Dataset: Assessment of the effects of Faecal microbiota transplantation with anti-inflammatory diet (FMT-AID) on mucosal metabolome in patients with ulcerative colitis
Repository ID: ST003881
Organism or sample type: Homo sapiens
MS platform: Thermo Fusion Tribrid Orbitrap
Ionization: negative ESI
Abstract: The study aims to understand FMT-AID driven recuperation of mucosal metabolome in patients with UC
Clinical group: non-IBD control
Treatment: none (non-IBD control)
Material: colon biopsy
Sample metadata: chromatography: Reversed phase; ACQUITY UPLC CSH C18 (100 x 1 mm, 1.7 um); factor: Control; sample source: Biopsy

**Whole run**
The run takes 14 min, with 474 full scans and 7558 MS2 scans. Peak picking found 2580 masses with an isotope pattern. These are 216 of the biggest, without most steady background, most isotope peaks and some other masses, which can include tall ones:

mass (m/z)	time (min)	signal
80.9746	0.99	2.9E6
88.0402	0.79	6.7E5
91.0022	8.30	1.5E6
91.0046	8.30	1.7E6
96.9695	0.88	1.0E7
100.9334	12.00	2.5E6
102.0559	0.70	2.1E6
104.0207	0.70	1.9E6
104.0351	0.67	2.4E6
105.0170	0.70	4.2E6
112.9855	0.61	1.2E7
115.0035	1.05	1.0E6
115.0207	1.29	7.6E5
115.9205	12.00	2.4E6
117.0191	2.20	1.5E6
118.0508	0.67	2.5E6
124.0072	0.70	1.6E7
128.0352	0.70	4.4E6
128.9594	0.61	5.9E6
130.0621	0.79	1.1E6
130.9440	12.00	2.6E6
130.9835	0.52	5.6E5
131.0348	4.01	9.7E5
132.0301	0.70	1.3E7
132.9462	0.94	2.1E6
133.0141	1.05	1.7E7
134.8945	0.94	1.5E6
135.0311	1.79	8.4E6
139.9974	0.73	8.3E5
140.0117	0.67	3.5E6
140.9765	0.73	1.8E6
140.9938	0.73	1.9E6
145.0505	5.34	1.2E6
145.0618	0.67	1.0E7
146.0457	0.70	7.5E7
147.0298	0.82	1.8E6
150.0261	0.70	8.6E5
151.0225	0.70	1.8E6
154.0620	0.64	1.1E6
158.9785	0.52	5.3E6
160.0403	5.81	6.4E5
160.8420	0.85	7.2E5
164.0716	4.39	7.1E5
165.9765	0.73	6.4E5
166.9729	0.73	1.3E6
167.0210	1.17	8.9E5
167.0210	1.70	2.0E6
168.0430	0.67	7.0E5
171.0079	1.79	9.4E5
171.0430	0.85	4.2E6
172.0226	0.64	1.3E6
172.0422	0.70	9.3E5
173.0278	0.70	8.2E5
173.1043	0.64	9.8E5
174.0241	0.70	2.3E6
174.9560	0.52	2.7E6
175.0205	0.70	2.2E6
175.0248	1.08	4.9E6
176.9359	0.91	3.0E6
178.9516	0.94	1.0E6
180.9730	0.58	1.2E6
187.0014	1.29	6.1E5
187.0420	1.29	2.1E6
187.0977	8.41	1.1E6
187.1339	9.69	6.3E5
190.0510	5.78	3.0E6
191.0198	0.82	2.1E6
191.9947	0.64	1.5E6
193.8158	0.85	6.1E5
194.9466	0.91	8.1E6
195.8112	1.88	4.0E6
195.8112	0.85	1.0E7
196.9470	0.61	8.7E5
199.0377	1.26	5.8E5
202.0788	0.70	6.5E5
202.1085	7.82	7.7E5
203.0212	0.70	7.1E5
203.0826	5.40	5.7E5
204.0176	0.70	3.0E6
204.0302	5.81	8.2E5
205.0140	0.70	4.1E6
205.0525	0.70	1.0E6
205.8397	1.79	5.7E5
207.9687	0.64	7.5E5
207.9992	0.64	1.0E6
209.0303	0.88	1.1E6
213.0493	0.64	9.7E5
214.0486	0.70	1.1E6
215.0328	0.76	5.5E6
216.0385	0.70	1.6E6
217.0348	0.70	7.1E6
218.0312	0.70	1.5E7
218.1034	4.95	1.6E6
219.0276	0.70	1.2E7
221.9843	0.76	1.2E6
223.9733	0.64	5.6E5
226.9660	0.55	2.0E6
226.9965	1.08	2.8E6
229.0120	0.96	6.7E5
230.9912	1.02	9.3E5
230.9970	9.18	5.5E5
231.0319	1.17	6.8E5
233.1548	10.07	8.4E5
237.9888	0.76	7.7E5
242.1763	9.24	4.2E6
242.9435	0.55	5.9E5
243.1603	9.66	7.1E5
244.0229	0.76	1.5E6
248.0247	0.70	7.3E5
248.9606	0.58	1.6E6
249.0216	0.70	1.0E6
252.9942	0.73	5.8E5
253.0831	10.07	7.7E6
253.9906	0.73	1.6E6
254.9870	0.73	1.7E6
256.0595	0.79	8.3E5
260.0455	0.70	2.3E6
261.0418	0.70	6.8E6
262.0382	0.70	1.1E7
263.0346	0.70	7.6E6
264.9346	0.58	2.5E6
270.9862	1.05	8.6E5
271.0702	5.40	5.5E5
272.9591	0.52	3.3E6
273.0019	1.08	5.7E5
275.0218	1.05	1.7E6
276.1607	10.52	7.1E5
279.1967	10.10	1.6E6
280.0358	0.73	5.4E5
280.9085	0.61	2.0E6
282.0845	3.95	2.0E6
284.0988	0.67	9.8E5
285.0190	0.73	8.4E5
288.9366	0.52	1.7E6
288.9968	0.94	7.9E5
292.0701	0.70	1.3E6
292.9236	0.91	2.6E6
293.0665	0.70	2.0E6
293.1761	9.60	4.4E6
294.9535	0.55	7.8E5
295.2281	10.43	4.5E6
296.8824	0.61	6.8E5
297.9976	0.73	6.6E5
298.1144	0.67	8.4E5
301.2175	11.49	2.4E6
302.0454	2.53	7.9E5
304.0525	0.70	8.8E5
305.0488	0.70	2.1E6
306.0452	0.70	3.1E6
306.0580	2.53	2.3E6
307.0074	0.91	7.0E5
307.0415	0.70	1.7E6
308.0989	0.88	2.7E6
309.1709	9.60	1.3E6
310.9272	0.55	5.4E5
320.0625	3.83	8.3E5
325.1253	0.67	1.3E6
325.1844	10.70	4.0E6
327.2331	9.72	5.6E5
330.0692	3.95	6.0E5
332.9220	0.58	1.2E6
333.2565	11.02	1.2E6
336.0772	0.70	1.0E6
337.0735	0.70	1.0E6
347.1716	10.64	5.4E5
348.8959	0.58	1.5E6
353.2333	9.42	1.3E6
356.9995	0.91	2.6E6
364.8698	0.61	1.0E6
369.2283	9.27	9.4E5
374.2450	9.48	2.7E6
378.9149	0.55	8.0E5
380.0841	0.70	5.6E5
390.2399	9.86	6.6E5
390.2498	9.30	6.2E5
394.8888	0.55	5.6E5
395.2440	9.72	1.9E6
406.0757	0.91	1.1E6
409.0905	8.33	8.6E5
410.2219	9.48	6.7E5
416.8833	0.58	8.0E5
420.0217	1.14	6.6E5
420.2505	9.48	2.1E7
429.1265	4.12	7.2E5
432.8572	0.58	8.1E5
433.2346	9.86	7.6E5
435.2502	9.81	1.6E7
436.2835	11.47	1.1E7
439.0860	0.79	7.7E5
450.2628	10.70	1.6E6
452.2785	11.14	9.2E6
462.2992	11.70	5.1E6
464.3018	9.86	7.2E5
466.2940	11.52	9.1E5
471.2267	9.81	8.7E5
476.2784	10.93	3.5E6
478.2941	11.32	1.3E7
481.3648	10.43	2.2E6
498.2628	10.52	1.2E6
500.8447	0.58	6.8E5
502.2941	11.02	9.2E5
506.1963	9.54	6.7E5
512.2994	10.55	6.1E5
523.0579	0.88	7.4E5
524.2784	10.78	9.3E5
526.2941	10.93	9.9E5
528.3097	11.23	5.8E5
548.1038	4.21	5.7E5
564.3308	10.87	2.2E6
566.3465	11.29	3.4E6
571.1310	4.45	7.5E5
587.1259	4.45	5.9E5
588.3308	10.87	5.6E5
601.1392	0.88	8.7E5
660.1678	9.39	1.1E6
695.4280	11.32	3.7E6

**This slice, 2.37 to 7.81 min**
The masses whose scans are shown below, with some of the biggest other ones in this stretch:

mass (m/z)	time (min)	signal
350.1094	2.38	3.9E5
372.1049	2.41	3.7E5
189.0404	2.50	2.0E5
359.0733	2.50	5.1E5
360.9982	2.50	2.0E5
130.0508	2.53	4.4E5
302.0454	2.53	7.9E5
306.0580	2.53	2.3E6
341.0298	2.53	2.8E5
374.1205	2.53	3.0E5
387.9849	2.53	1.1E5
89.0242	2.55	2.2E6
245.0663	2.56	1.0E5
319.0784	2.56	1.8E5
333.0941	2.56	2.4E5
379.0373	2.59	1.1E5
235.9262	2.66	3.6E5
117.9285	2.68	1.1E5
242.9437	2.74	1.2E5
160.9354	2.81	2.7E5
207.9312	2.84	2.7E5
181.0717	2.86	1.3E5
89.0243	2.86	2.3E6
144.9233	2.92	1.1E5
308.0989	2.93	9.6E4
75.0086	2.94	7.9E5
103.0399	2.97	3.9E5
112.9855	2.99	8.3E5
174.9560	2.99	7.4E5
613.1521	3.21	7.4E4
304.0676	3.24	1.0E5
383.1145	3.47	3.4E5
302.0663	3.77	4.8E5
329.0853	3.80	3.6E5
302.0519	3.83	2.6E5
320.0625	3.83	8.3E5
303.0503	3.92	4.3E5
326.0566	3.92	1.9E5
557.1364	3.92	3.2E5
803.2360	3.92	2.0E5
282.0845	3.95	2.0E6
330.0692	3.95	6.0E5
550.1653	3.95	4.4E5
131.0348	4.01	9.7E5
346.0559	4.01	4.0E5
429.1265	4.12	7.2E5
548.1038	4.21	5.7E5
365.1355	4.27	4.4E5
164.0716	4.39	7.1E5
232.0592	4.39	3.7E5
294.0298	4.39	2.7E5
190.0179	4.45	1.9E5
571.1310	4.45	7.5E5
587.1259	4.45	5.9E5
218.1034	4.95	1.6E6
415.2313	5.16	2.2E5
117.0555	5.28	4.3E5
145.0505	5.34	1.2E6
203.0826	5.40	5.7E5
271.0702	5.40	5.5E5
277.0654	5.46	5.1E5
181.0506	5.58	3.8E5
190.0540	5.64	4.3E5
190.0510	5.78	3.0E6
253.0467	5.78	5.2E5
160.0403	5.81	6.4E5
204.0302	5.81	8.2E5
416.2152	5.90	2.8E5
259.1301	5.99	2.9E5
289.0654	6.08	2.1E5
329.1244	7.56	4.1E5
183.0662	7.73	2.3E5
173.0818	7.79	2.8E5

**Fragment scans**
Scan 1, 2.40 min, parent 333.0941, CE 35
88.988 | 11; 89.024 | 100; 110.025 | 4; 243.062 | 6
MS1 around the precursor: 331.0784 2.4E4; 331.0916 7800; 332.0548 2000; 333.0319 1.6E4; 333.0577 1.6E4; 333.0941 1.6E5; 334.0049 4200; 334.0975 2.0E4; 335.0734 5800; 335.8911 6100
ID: Ion C12H17N2O9-, likely [M-H]- of C12H18N2O9; structure open. Estimated probability 0.82.
Assigned peaks:
m/z 88.988 C2HO4-
m/z 89.024 C3H5O3-
m/z 110.025 C5H4NO2-
m/z 243.062 C9H11N2O6-

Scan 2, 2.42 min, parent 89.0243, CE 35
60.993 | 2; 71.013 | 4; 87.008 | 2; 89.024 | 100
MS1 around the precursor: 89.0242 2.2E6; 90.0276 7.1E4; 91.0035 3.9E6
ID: Likely Lactic acid, CC(O)C(=O)O (C3H6O3, [M-H]-). Estimated probability 0.87.
Chance of each structure for C3H6O3 [M-H]-:
Lactic acid, CC(O)C(=O)O: 87%
Dihydroxyacetone, O=C(CO)CO: 6%
none of these: 7%
Assigned peaks:
m/z 60.993 CHO3-
m/z 71.013 C3H3O2-
m/z 89.024 C3H5O3- precursor

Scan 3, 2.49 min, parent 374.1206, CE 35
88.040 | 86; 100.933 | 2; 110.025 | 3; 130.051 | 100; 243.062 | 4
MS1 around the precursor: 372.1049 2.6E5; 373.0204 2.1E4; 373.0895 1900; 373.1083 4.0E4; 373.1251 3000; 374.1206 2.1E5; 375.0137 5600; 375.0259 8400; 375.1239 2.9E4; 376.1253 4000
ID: Level 4: C14H21N3O9 | [M-H]-.
Assigned peaks:
m/z 88.040 C3H6NO2-
m/z 130.051 C5H8NO3-

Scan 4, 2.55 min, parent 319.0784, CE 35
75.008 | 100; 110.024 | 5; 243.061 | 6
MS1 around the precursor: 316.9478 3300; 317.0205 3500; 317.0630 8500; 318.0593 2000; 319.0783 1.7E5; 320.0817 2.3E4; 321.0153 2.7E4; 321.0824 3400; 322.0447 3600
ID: Ion formula probably C11H15N2O9-. Estimated probability 0.89.
Assigned peaks:
m/z 75.008 C2H3O3-
m/z 110.024 C5H4NO2-
m/z 243.061 C9H11N2O6-

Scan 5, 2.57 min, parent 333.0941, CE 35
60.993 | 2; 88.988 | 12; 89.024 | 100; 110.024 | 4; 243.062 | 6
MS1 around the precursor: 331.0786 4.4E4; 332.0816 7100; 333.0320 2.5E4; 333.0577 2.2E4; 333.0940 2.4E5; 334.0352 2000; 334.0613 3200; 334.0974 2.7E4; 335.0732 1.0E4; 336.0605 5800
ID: Ion C12H17N2O9-, likely [M-H]- of C12H18N2O9; structure open. Estimated probability 0.82.
Assigned peaks:
m/z 88.988 C2HO4-
m/z 89.024 C3H5O3-
m/z 243.062 C9H11N2O6-

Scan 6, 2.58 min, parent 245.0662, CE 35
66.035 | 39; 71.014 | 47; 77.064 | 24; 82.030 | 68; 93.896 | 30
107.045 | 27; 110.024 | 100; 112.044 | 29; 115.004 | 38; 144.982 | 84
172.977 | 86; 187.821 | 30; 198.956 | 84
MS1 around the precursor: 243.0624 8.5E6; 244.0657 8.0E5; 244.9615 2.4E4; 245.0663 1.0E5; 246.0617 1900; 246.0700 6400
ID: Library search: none. Formula: undetermined.

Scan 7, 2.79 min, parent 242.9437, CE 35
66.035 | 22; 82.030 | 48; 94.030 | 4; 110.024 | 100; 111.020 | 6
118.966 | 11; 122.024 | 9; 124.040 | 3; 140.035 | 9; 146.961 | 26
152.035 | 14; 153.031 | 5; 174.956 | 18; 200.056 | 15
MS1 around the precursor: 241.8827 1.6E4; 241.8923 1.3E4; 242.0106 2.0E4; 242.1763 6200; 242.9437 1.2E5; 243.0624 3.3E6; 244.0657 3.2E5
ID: Reads as inorganic or metal-containing ion. A better scan would help confirm this. Estimated probability 0.78. The spectrum may be mixed.

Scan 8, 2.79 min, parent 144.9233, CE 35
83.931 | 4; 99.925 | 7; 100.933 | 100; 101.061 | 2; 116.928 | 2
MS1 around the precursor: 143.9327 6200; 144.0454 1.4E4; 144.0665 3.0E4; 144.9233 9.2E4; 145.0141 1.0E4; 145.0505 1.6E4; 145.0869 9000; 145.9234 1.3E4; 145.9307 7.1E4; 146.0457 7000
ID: Reads as inorganic or metal-containing ion. Estimated probability 0.80.

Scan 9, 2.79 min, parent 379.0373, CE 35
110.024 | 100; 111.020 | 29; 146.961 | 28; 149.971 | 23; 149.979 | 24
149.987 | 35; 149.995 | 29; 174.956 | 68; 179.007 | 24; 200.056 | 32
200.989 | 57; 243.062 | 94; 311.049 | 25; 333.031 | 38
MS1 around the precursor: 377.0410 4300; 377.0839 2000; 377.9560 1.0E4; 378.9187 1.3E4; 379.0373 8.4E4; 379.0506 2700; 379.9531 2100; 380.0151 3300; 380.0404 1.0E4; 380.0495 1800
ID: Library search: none. Formula: undetermined. Neutral losses: CH2O2 to 333.031.

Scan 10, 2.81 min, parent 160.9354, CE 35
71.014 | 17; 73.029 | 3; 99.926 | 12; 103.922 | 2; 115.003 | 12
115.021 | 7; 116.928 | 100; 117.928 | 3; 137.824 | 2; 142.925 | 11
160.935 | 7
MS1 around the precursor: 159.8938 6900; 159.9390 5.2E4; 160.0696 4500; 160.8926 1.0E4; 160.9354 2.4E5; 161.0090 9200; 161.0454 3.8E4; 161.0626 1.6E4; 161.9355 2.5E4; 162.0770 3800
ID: Reads as iron adduct ion (FeCH3N3OS-). Estimated probability 0.95.

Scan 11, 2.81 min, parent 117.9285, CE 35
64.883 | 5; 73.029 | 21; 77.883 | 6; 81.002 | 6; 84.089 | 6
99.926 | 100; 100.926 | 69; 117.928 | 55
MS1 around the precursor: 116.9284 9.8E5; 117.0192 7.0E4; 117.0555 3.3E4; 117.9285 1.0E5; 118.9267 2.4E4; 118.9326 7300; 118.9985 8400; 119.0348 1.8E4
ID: Reads as inorganic or metal-containing ion. Estimated probability 0.80.

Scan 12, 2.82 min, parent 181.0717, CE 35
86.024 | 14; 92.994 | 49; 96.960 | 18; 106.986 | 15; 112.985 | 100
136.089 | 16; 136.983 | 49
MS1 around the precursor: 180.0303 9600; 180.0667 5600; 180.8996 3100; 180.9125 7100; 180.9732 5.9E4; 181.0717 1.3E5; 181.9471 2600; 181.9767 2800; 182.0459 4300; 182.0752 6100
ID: Ion formula probably C6H13O6-. Some main peaks are unassigned, so the spectrum may be mixed.

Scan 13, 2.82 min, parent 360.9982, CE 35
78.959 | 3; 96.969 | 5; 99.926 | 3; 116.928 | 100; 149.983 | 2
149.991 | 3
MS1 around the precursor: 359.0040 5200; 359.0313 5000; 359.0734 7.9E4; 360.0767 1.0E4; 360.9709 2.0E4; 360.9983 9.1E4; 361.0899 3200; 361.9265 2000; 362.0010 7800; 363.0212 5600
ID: Reads as inorganic or metal-containing ion. Estimated probability 0.80.

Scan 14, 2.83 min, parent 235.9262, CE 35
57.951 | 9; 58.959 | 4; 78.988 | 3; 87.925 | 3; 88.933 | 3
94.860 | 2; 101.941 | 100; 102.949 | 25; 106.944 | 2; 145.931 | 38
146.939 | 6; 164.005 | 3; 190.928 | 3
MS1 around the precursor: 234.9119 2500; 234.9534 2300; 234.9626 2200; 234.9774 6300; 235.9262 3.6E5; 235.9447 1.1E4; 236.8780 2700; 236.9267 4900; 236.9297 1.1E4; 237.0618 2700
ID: Reads as inorganic or metal-containing ion. Estimated probability 0.80.

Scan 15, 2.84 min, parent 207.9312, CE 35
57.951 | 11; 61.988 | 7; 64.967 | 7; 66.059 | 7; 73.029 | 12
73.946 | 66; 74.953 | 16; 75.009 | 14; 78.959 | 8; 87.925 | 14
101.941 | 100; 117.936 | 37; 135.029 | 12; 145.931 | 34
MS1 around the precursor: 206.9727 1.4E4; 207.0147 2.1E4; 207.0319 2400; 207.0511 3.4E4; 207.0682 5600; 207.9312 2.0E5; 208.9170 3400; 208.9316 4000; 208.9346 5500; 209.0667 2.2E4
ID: Reads as inorganic or metal-containing ion. Estimated probability 0.80.

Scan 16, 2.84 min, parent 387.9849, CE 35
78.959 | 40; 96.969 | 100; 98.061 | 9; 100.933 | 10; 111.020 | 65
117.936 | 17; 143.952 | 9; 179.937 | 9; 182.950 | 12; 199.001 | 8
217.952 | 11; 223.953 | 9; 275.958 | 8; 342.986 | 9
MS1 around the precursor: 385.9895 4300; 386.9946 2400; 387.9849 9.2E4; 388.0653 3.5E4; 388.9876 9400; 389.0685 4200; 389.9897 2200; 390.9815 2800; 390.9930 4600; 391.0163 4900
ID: Reads as inorganic or metal-containing ion. Estimated probability 0.80.

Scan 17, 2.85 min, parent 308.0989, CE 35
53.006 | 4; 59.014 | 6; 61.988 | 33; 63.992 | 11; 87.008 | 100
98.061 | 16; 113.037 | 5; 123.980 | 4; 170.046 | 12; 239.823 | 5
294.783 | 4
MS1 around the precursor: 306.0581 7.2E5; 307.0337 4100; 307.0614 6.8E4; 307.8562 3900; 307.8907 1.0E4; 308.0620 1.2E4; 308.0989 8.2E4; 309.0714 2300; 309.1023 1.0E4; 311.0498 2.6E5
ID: Ion formula C11H18NO9-; adduct and structure open. Estimated probability 1.00.
Assigned peaks:
m/z 59.014 C2H3O2-
m/z 87.008 C3H3O3-
m/z 98.061 C5H8NO-
m/z 170.046 C7H8NO4-

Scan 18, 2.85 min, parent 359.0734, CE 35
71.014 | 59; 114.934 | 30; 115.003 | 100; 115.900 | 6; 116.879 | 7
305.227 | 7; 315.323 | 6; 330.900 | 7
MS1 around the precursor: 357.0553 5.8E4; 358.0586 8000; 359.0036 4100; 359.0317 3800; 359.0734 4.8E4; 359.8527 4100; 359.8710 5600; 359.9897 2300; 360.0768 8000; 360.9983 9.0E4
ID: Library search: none. Formula: undetermined.

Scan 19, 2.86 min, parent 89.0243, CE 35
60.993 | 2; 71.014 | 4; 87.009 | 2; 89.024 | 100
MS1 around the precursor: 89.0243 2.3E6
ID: Likely Lactic acid, CC(O)C(=O)O (C3H6O3, [M-H]-). Estimated probability 0.87.
Chance of each structure for C3H6O3 [M-H]-:
Lactic acid, CC(O)C(=O)O: 87%
Dihydroxyacetone, O=C(CO)CO: 6%
none of these: 7%
Assigned peaks:
m/z 60.993 CHO3-
m/z 71.014 C3H3O2-
m/z 89.024 C3H5O3- precursor

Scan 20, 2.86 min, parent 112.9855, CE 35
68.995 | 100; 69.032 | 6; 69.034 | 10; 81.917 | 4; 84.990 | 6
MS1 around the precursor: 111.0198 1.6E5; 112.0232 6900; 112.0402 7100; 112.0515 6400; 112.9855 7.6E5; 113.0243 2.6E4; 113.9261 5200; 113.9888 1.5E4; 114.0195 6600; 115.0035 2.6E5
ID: Ion C2F3O2-, likely [M-H]- of C2HF3O2; structure open. A better scan would help confirm this. Estimated probability 0.88.
Chance of each structure for C2HF3O2 [M-H]-:
Trifluoroacetic acid, O=C(O)C(F)(F)F: 37%
2,2-difluoro-2-hydroxyacetyl fluoride, O=C(F)C(O)(F)F: 22%
none of these: 41%
Assigned peaks:
m/z 68.995 CF3-
m/z 84.990 CF3O-

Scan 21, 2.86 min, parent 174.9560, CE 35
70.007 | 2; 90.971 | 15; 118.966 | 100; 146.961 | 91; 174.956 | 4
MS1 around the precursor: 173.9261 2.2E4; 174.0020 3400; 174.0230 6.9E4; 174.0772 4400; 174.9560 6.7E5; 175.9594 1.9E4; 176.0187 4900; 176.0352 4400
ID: Reads as calcium adduct ion (CaC3H3O6-). Estimated probability 0.89.

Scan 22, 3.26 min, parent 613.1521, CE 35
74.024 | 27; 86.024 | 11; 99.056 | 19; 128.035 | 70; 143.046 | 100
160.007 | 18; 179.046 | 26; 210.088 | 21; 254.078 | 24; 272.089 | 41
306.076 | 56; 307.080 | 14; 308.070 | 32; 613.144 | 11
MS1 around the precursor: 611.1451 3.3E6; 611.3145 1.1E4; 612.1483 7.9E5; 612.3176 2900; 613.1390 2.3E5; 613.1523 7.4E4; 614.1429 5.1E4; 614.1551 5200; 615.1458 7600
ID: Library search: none. Formula: undetermined. The spectrum may be mixed.

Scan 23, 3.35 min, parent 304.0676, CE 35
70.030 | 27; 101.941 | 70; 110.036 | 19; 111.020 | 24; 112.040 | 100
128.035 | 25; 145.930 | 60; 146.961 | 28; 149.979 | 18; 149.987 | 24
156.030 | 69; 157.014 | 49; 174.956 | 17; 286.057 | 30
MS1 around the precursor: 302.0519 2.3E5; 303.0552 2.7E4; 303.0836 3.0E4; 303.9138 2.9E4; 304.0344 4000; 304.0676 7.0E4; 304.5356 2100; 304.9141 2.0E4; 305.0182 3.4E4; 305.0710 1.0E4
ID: Ion formula probably C11H14NO9-. Estimated probability 0.51.
Assigned peaks:
m/z 70.030 C3H4NO-
m/z 112.040 C5H6NO2-
m/z 128.035 C5H6NO3-
m/z 156.030 C6H6NO4-
m/z 157.014 C6H5O5-
m/z 286.057 C11H12NO8-

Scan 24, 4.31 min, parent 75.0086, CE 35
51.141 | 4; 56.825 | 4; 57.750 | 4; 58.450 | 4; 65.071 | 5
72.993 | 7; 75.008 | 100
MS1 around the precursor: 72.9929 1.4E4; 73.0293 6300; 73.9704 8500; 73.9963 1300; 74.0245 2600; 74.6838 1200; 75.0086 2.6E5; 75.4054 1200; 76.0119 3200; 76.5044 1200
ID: Ion formula C2H3O3-; adduct and structure open. A better scan would help confirm this.

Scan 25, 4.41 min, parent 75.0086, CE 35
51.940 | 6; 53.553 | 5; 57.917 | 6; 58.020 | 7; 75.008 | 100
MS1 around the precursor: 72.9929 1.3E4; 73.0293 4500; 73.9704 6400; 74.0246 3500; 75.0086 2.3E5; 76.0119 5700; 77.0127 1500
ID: Ion formula C2H3O3-; adduct and structure open. A better scan would help confirm this.

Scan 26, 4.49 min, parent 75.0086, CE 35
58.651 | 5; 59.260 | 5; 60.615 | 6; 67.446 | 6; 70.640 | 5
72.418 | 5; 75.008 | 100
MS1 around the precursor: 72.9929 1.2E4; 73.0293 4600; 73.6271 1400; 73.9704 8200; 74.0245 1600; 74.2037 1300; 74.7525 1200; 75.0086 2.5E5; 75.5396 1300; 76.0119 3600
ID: Ion formula C2H3O3-; adduct and structure open. A better scan would help confirm this.

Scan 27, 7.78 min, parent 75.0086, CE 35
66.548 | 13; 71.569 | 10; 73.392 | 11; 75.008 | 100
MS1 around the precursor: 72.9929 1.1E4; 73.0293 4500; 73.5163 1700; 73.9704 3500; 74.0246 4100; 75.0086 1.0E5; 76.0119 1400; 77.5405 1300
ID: Ion formula C2H3O3-; adduct and structure open. A better scan would help confirm this.

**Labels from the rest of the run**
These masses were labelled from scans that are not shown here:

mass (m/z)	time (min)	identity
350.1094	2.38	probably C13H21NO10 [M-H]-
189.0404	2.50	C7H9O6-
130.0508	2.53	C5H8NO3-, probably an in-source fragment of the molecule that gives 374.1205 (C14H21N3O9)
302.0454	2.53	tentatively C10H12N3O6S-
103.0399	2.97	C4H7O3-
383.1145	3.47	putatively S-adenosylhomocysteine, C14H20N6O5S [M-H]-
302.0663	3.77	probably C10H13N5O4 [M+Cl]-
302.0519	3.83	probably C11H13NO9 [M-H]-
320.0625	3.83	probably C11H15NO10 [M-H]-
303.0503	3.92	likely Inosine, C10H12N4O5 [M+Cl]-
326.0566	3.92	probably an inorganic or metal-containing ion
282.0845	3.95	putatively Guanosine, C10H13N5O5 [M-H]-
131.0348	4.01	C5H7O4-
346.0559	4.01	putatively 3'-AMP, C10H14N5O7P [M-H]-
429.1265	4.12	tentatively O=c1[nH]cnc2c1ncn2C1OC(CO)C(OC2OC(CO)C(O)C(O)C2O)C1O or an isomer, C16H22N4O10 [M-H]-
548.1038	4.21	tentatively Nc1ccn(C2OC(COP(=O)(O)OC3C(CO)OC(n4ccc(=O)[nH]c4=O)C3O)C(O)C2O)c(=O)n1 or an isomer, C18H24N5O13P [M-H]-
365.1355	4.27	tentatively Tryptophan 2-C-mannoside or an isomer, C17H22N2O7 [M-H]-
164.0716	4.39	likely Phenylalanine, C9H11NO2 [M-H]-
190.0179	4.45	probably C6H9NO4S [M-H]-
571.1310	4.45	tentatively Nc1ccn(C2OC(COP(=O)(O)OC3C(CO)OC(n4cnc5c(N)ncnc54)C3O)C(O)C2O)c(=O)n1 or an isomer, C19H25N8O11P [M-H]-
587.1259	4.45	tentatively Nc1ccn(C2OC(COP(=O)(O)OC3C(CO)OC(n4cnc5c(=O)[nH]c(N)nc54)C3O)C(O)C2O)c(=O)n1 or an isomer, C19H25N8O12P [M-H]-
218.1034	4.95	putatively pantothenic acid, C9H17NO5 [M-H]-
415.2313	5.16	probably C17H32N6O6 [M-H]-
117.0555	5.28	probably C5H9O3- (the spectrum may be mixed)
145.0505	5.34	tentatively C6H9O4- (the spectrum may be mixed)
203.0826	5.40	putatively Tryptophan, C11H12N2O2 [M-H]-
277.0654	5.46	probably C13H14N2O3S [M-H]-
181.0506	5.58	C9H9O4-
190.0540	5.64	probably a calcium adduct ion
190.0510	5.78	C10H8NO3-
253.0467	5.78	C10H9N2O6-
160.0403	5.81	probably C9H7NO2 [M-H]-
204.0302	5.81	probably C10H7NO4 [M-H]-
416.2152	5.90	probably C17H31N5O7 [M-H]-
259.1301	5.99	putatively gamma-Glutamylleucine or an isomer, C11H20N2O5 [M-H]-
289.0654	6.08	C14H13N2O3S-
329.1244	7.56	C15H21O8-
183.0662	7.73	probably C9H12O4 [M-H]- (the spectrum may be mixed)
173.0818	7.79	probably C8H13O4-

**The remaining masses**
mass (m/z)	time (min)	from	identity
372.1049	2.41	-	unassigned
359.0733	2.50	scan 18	unassigned
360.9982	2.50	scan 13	probably an inorganic or metal-containing ion
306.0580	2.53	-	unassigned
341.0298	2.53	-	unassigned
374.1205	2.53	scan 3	probably C14H21N3O9 [M-H]-
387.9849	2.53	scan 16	probably an inorganic or metal-containing ion
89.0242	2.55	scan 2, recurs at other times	likely Lactic acid, C3H6O3 [M-H]- (perhaps background, or a peak's tail)
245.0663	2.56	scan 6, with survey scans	probably an isotope peak of 243.0624
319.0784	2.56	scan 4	tentatively C11H15N2O9-
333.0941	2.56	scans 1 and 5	probably C12H18N2O9 [M-H]-
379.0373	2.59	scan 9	unassigned
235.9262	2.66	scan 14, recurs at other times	probably an inorganic or metal-containing ion (perhaps background, or a peak's tail)
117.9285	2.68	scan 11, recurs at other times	probably an inorganic or metal-containing ion (perhaps background, or a peak's tail)
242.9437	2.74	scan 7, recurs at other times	probably an inorganic or metal-containing ion (perhaps background, or a peak's tail)
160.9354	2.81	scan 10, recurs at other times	probably an iron adduct ion (perhaps background, or a peak's tail)
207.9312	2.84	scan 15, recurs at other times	probably an inorganic or metal-containing ion (perhaps background, or a peak's tail)
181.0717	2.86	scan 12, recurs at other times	tentatively C6H13O6- (the spectrum may be mixed) (perhaps background, or a peak's tail)
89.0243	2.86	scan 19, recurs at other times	likely Lactic acid, C3H6O3 [M-H]- (perhaps background, or a peak's tail)
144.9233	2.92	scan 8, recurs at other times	probably an inorganic or metal-containing ion (perhaps background, or a peak's tail)
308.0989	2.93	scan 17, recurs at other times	C11H18NO9- (perhaps background, or a peak's tail)
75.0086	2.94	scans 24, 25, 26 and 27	probably C2H3O3-
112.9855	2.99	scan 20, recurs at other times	probably C2HF3O2 [M-H]- (perhaps background, or a peak's tail)
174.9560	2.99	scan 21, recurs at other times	probably a calcium adduct ion (perhaps background, or a peak's tail)
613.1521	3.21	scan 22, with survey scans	probably an isotope peak of 611.1451
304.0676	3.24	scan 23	tentatively C11H14NO9-
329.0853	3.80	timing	probably [M+NO3]- of the molecule that gives 302.0663 (C10H13N5O4)
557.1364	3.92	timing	probably [2M+Na-2H]- of the molecule that gives 303.0503 (likely Inosine)
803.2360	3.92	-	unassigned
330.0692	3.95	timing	probably [M+NO3]- of the molecule that gives 303.0503 (likely Inosine)
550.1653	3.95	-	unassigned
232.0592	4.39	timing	probably [M-H+HCOONa]- of the molecule that gives 164.0716 (likely Phenylalanine)
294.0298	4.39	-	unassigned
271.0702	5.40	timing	probably [M-H+HCOONa]- of the molecule that gives 203.0826 (putatively Tryptophan)

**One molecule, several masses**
- At 2.53 min, 2 masses probably come from one molecule, C14H21N3O9: 374.1205 [M-H]- and 130.0508 fragment.
- At 3.77 min, 2 masses probably come from one molecule, C10H13N5O4: 302.0663 [M+Cl]- and 329.0853 [M+NO3]-.
- At 3.92 min, 3 masses probably come from one molecule, likely Inosine (C10H12N4O5): 303.0503 [M+Cl]-, 330.0692 [M+NO3]- and 557.1364 [2M+Na-2H]-.
- At 4.39 min, 2 masses probably come from one molecule, likely Phenylalanine (C9H11NO2): 164.0716 [M-H]- and 232.0592 [M-H+HCOONa]-.
- At 5.40 min, 2 masses probably come from one molecule, putatively Tryptophan (C11H12N2O2): 203.0826 [M-H]- and 271.0702 [M-H+HCOONa]-.